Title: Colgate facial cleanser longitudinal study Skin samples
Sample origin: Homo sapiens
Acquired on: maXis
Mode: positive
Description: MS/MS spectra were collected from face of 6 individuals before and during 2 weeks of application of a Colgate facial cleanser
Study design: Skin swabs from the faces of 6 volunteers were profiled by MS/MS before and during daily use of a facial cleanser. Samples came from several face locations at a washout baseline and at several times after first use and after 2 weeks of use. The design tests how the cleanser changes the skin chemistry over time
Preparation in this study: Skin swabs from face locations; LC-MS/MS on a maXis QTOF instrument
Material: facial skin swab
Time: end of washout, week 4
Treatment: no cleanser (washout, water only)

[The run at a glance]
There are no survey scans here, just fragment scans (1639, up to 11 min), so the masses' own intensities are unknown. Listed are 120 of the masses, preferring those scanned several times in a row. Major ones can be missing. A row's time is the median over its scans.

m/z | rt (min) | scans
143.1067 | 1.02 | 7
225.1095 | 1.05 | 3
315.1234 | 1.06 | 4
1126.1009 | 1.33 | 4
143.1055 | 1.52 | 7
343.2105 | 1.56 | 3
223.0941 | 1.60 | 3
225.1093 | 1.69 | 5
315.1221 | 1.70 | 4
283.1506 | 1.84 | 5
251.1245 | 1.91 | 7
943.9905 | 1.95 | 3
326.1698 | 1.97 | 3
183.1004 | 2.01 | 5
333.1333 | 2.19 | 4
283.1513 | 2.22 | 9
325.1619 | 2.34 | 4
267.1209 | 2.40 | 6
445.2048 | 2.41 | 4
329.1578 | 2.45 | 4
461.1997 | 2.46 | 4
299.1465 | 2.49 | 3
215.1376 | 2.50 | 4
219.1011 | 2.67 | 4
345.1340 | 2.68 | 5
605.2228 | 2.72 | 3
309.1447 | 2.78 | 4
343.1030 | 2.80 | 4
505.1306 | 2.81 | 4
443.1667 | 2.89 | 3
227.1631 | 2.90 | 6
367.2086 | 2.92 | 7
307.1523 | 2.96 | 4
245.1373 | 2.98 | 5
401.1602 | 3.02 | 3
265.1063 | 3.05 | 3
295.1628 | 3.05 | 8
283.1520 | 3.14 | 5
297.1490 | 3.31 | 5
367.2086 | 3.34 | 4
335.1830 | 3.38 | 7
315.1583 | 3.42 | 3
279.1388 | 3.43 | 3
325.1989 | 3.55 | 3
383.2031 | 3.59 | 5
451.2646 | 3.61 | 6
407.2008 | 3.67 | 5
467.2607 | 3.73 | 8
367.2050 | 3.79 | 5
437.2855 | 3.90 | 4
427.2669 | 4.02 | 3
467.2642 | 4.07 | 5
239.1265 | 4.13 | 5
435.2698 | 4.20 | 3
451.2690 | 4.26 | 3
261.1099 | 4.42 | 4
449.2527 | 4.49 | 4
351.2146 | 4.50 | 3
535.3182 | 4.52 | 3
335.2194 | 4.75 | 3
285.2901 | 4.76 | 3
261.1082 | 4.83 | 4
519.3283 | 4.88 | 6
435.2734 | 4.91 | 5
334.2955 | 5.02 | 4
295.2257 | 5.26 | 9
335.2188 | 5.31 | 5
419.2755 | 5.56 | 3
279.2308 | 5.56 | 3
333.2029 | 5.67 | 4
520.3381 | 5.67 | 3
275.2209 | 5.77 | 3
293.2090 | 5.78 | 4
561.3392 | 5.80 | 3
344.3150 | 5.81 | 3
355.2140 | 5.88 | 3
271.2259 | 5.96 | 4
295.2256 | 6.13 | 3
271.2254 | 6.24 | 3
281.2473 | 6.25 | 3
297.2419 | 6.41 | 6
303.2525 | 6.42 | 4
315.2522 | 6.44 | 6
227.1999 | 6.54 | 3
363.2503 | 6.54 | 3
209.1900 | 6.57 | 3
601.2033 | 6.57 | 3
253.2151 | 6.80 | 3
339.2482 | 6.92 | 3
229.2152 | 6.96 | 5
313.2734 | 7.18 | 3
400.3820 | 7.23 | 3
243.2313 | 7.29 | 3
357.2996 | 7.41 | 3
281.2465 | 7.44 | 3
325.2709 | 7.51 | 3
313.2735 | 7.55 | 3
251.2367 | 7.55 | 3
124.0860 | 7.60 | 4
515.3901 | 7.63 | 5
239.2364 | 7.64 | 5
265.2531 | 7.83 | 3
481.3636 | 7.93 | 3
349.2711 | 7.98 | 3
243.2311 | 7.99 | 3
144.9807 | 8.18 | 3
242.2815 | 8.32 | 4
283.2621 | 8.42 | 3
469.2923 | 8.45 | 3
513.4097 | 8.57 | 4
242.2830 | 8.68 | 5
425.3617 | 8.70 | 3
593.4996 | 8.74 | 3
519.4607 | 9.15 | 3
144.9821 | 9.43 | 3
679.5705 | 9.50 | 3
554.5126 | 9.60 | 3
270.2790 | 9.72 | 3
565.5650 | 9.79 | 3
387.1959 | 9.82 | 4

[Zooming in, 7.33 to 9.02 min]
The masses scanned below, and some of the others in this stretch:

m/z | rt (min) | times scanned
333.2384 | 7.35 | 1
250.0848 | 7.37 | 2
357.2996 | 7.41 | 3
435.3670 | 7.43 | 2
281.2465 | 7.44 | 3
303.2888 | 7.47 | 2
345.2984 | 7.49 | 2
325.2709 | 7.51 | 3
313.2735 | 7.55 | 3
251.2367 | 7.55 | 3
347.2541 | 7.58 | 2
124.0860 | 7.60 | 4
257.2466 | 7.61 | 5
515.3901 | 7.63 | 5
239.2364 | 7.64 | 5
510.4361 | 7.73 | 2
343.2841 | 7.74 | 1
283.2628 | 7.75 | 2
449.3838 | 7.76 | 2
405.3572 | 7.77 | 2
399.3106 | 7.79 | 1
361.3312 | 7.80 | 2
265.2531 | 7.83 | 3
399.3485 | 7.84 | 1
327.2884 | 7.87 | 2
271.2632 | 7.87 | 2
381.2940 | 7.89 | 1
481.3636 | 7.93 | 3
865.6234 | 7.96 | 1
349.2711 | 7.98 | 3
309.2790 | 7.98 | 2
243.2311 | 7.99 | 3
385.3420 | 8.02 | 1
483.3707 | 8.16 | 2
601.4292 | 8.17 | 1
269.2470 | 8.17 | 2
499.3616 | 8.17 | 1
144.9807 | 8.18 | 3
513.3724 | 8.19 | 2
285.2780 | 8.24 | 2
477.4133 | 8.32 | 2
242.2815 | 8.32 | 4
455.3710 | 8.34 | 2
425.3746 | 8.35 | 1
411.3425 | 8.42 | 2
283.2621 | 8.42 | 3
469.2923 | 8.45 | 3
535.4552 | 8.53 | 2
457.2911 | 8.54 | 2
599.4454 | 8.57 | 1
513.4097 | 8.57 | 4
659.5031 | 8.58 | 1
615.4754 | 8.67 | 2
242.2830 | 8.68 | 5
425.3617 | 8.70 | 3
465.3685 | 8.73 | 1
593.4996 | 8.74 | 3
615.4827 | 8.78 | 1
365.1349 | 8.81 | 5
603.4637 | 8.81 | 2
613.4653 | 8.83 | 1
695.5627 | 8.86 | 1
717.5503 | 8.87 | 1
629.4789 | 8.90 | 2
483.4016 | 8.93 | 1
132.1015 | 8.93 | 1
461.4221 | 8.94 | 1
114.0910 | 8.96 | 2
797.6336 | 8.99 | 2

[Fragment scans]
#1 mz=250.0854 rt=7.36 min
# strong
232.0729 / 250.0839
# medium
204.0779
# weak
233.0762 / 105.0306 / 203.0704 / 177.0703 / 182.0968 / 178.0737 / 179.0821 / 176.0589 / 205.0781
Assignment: Tentative composition C16H12NO2+. This scan alone may not settle the call.

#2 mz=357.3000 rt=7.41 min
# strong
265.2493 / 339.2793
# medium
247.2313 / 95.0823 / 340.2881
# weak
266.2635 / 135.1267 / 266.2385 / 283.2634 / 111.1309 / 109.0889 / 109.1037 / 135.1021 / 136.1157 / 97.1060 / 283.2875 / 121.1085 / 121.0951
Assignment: Likely formula C21H40O4 ([M+H]+, ion C21H41O4+). Some main peaks are unassigned, so the spectrum may be mixed.

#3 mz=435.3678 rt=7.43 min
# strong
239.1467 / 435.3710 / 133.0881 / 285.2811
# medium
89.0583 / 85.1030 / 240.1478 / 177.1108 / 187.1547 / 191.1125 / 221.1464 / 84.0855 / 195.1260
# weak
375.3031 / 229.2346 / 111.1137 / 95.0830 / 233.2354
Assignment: Likely formula C24H50O6 ([M+H]+, ion C24H51O6+). Some main peaks are unassigned, so the spectrum may be mixed.

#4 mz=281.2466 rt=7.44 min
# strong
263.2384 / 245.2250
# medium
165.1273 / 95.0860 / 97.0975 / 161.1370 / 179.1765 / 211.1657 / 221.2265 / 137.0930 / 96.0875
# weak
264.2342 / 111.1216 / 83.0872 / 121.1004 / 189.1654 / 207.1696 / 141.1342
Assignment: The ion is C18H33O2+. This scan alone may not settle the call. Estimated probability 0.97.
Assigned peaks: 95.0860 C7H11+ (loss of C11H22O2) | 121.1004 C9H13+ (loss of C9H20O2) | 165.1273 C11H17O+ (loss of C7H16O) | 221.2265 C16H29+ (loss of C2H4O2) | 245.2250 C18H29+ (loss of 2 H2O) | 263.2384 C18H31O+ (loss of H2O)

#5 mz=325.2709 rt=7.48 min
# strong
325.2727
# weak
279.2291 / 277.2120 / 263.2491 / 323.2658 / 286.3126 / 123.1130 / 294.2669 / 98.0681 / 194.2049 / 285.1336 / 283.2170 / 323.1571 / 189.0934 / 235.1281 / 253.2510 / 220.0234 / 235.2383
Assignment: Tentative composition C20H37O3+. This scan alone may not settle the call.

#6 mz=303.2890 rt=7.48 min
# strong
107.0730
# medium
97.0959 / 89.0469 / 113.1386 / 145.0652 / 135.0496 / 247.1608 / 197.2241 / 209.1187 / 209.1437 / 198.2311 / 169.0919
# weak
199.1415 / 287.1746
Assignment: Tentative composition C18H39O3+. This scan alone may not settle the call. Some main peaks are unassigned, so the spectrum may be mixed.

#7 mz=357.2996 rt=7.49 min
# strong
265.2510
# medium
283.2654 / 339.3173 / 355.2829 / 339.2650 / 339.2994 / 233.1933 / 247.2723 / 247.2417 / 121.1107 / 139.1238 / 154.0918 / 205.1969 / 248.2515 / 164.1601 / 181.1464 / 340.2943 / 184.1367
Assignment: Tentative composition C21H41O4+. Some main peaks are unassigned, so the spectrum may be mixed.

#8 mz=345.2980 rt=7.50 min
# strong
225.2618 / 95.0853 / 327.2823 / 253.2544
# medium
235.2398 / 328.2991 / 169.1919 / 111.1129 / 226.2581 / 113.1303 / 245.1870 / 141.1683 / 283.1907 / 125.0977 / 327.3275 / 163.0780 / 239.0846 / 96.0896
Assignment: Tentative composition C20H41O4+. Some main peaks are unassigned, so the spectrum may be mixed.

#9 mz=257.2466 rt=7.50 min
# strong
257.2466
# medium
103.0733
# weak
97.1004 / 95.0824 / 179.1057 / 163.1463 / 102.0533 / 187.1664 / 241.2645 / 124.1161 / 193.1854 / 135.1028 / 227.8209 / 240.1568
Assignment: Tentative composition C16H33O2+.

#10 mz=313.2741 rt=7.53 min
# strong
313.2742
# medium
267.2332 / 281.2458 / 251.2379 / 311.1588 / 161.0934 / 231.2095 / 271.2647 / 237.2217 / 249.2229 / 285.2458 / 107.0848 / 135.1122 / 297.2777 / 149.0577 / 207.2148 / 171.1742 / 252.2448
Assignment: Tentative composition C19H37O3+.

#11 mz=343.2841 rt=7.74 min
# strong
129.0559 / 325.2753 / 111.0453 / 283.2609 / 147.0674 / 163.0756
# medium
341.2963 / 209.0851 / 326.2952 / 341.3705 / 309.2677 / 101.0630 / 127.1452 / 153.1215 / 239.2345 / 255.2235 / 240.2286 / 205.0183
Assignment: Likely formula C20H38O4 ([M+H]+, ion C20H39O4+).

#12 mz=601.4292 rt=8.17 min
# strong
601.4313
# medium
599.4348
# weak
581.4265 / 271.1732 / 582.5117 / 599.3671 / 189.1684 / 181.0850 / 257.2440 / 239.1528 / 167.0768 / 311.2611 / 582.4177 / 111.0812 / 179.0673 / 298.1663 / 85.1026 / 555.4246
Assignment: Precursor loses HF to 581.4265, CH2O2 to 555.4246. Small ions: 111.0812 C7H11O+.

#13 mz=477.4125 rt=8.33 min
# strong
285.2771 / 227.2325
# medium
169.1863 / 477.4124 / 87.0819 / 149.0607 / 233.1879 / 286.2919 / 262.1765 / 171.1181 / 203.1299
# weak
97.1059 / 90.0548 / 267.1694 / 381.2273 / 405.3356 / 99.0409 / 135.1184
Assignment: Small ions: 90.0548 C3H8NO2+.

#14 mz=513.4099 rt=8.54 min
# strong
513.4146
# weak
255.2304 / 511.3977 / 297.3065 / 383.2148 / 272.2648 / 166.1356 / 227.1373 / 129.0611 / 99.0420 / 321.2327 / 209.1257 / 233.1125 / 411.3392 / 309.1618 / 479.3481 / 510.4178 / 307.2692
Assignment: Tentative composition C28H58NaO6+. This ion alone may not settle the call.

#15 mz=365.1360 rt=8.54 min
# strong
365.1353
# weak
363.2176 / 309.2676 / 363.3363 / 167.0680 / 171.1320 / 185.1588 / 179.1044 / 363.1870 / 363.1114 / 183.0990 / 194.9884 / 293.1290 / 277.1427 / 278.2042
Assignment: Tentative composition C20H22NaO5+. This ion alone may not settle the call.

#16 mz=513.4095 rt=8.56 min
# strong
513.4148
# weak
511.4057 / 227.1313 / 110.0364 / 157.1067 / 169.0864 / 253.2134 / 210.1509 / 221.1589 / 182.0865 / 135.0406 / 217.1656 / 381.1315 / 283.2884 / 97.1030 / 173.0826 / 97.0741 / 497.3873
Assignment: Tentative composition C28H58NaO6+. This ion alone may not settle the call.

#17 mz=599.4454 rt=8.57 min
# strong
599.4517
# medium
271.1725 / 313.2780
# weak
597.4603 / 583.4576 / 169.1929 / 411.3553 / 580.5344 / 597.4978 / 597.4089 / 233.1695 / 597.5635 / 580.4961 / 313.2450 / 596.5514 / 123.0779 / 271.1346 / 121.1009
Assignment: Small ions: 121.1009 C9H13+.

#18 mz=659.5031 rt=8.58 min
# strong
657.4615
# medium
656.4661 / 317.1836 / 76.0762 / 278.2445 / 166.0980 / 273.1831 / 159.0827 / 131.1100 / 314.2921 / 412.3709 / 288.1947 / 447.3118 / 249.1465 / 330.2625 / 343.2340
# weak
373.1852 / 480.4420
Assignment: Small ions: 76.0762 C3H10NO+.

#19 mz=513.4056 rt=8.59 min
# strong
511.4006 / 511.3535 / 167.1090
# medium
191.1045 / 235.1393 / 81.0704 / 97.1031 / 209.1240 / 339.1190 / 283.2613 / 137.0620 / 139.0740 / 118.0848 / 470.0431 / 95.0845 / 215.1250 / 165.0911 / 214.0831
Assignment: Small ions: 118.0848 C5H12NO2+, 81.0704 C6H9+.

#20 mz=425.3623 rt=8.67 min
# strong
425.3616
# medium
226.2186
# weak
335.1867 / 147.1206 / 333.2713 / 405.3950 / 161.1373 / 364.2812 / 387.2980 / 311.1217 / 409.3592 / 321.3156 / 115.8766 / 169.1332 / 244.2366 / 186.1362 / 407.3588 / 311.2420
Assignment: Tentative composition C26H49O4+. This scan alone may not settle the call.

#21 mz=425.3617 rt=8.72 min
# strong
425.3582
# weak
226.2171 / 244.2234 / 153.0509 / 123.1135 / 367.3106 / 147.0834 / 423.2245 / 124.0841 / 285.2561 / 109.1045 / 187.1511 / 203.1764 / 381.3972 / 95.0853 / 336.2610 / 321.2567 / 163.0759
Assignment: Tentative composition C26H49O4+. This scan alone may not settle the call.

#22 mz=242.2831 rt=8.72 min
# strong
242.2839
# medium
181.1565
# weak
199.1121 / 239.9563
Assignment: Tentative composition C16H36N+.

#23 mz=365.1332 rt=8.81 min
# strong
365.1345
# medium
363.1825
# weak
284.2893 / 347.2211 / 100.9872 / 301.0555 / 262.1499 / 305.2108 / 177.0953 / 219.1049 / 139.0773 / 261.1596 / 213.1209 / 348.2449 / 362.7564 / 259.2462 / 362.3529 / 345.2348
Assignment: Tentative composition C20H22NaO5+. This ion alone may not settle the call.

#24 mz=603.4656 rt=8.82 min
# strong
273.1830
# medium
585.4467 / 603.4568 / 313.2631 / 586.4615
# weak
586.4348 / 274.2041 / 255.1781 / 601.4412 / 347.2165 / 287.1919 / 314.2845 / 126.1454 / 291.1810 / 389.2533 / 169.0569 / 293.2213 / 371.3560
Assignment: Tentative composition C37H63O6+. This scan alone may not settle the call. Estimated probability 0.75.
Assigned peaks: 273.1830 C18H25O2+ | 291.1810 C14H27O6+ | 585.4467 C37H61O5+ (loss of H2O) | 603.4568 C37H63O6+ precursor

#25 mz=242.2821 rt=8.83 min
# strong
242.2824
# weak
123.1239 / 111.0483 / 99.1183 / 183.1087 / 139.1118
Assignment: Tentative composition C16H36N+. This scan alone may not settle the call.

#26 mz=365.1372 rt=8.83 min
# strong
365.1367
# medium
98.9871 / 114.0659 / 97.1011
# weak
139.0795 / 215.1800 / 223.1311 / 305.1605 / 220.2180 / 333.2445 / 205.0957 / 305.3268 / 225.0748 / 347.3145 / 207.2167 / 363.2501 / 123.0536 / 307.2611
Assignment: Tentative composition C20H22NaO5+. This scan alone may not settle the call.

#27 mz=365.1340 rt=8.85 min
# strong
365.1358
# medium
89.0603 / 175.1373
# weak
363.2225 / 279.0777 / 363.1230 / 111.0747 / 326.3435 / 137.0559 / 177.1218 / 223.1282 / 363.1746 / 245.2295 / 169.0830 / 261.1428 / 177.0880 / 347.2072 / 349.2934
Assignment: Tentative composition C20H22NaO5+. This scan alone may not settle the call.

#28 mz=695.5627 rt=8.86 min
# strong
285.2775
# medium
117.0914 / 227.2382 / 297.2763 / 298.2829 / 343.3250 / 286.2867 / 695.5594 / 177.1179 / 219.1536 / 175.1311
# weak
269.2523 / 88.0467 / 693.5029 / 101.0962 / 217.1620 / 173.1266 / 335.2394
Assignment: Not annotated.

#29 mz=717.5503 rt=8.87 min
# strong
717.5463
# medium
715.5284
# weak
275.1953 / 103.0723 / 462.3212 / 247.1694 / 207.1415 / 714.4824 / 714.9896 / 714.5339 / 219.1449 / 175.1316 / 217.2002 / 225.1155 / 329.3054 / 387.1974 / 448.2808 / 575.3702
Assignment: No annotation.

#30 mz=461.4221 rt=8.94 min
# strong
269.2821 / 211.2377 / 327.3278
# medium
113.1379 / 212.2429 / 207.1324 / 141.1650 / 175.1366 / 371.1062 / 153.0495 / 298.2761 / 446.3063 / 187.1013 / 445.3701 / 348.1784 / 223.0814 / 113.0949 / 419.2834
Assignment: Unassigned.

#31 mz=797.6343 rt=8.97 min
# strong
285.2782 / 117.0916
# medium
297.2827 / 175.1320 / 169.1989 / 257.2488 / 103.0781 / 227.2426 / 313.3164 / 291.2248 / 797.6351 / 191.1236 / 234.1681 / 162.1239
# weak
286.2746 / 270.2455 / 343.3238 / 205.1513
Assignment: Small ions: 117.0916 C6H13O2+.

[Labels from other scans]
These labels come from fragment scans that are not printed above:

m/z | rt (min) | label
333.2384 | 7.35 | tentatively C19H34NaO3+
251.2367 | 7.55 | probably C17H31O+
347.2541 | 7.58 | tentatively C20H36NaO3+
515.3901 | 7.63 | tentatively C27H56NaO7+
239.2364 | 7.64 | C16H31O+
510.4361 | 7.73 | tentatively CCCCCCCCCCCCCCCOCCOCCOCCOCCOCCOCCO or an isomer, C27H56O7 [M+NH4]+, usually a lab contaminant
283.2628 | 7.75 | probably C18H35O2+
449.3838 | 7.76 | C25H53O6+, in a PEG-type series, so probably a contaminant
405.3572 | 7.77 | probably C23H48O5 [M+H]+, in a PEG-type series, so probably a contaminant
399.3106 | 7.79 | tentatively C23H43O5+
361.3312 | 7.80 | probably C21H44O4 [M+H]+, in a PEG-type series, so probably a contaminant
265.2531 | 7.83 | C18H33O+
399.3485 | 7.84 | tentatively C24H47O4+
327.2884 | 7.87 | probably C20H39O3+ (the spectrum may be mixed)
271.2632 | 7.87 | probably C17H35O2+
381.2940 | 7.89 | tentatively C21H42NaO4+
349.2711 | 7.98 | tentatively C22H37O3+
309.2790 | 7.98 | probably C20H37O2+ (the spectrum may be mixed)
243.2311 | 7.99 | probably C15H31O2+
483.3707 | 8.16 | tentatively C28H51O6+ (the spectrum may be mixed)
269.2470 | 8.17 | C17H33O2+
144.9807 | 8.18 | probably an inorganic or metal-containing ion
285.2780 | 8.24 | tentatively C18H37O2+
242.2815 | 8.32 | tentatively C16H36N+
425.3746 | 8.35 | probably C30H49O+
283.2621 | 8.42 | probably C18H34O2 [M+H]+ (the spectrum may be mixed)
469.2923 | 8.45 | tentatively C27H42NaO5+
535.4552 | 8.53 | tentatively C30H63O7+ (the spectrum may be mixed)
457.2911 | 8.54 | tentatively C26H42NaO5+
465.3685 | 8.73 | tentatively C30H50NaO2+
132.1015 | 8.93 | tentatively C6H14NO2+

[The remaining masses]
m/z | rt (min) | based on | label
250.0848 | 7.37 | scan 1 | tentatively C16H12NO2+
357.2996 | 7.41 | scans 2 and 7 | probably C21H40O4 [M+H]+ (the spectrum may be mixed)
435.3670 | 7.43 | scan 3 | probably C24H50O6 [M+H]+ (the spectrum may be mixed), in a PEG-type series, so probably a contaminant
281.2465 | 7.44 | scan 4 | probably C18H33O2+
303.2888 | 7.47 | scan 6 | tentatively C18H39O3+ (the spectrum may be mixed), in a PEG-type series, so probably a contaminant
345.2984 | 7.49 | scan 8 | tentatively C20H41O4+ (the spectrum may be mixed)
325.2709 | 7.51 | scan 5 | tentatively C20H37O3+
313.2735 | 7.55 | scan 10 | tentatively C19H37O3+
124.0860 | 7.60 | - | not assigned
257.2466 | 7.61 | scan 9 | tentatively C16H33O2+
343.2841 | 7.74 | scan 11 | probably C20H38O4 [M+H]+
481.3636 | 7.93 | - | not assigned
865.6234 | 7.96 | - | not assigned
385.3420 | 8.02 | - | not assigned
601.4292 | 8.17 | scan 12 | not assigned
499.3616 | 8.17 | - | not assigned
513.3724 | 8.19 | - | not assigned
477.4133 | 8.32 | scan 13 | not assigned
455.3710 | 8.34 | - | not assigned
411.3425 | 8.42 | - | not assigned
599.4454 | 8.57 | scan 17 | not assigned
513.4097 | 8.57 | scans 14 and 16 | tentatively C28H58NaO6+
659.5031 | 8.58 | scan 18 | not assigned
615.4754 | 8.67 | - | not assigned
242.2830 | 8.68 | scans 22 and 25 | tentatively C16H36N+
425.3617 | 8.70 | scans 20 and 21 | tentatively C26H49O4+
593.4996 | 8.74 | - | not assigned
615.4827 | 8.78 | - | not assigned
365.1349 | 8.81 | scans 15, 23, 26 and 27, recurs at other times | tentatively C20H22NaO5+ (perhaps background, or a peak's tail)
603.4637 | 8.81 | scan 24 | tentatively C37H63O6+
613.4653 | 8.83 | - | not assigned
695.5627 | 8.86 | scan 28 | not assigned
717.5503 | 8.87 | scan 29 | not assigned
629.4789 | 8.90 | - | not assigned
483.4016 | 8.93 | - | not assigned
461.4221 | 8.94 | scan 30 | not assigned
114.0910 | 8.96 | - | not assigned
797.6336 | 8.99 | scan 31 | not assigned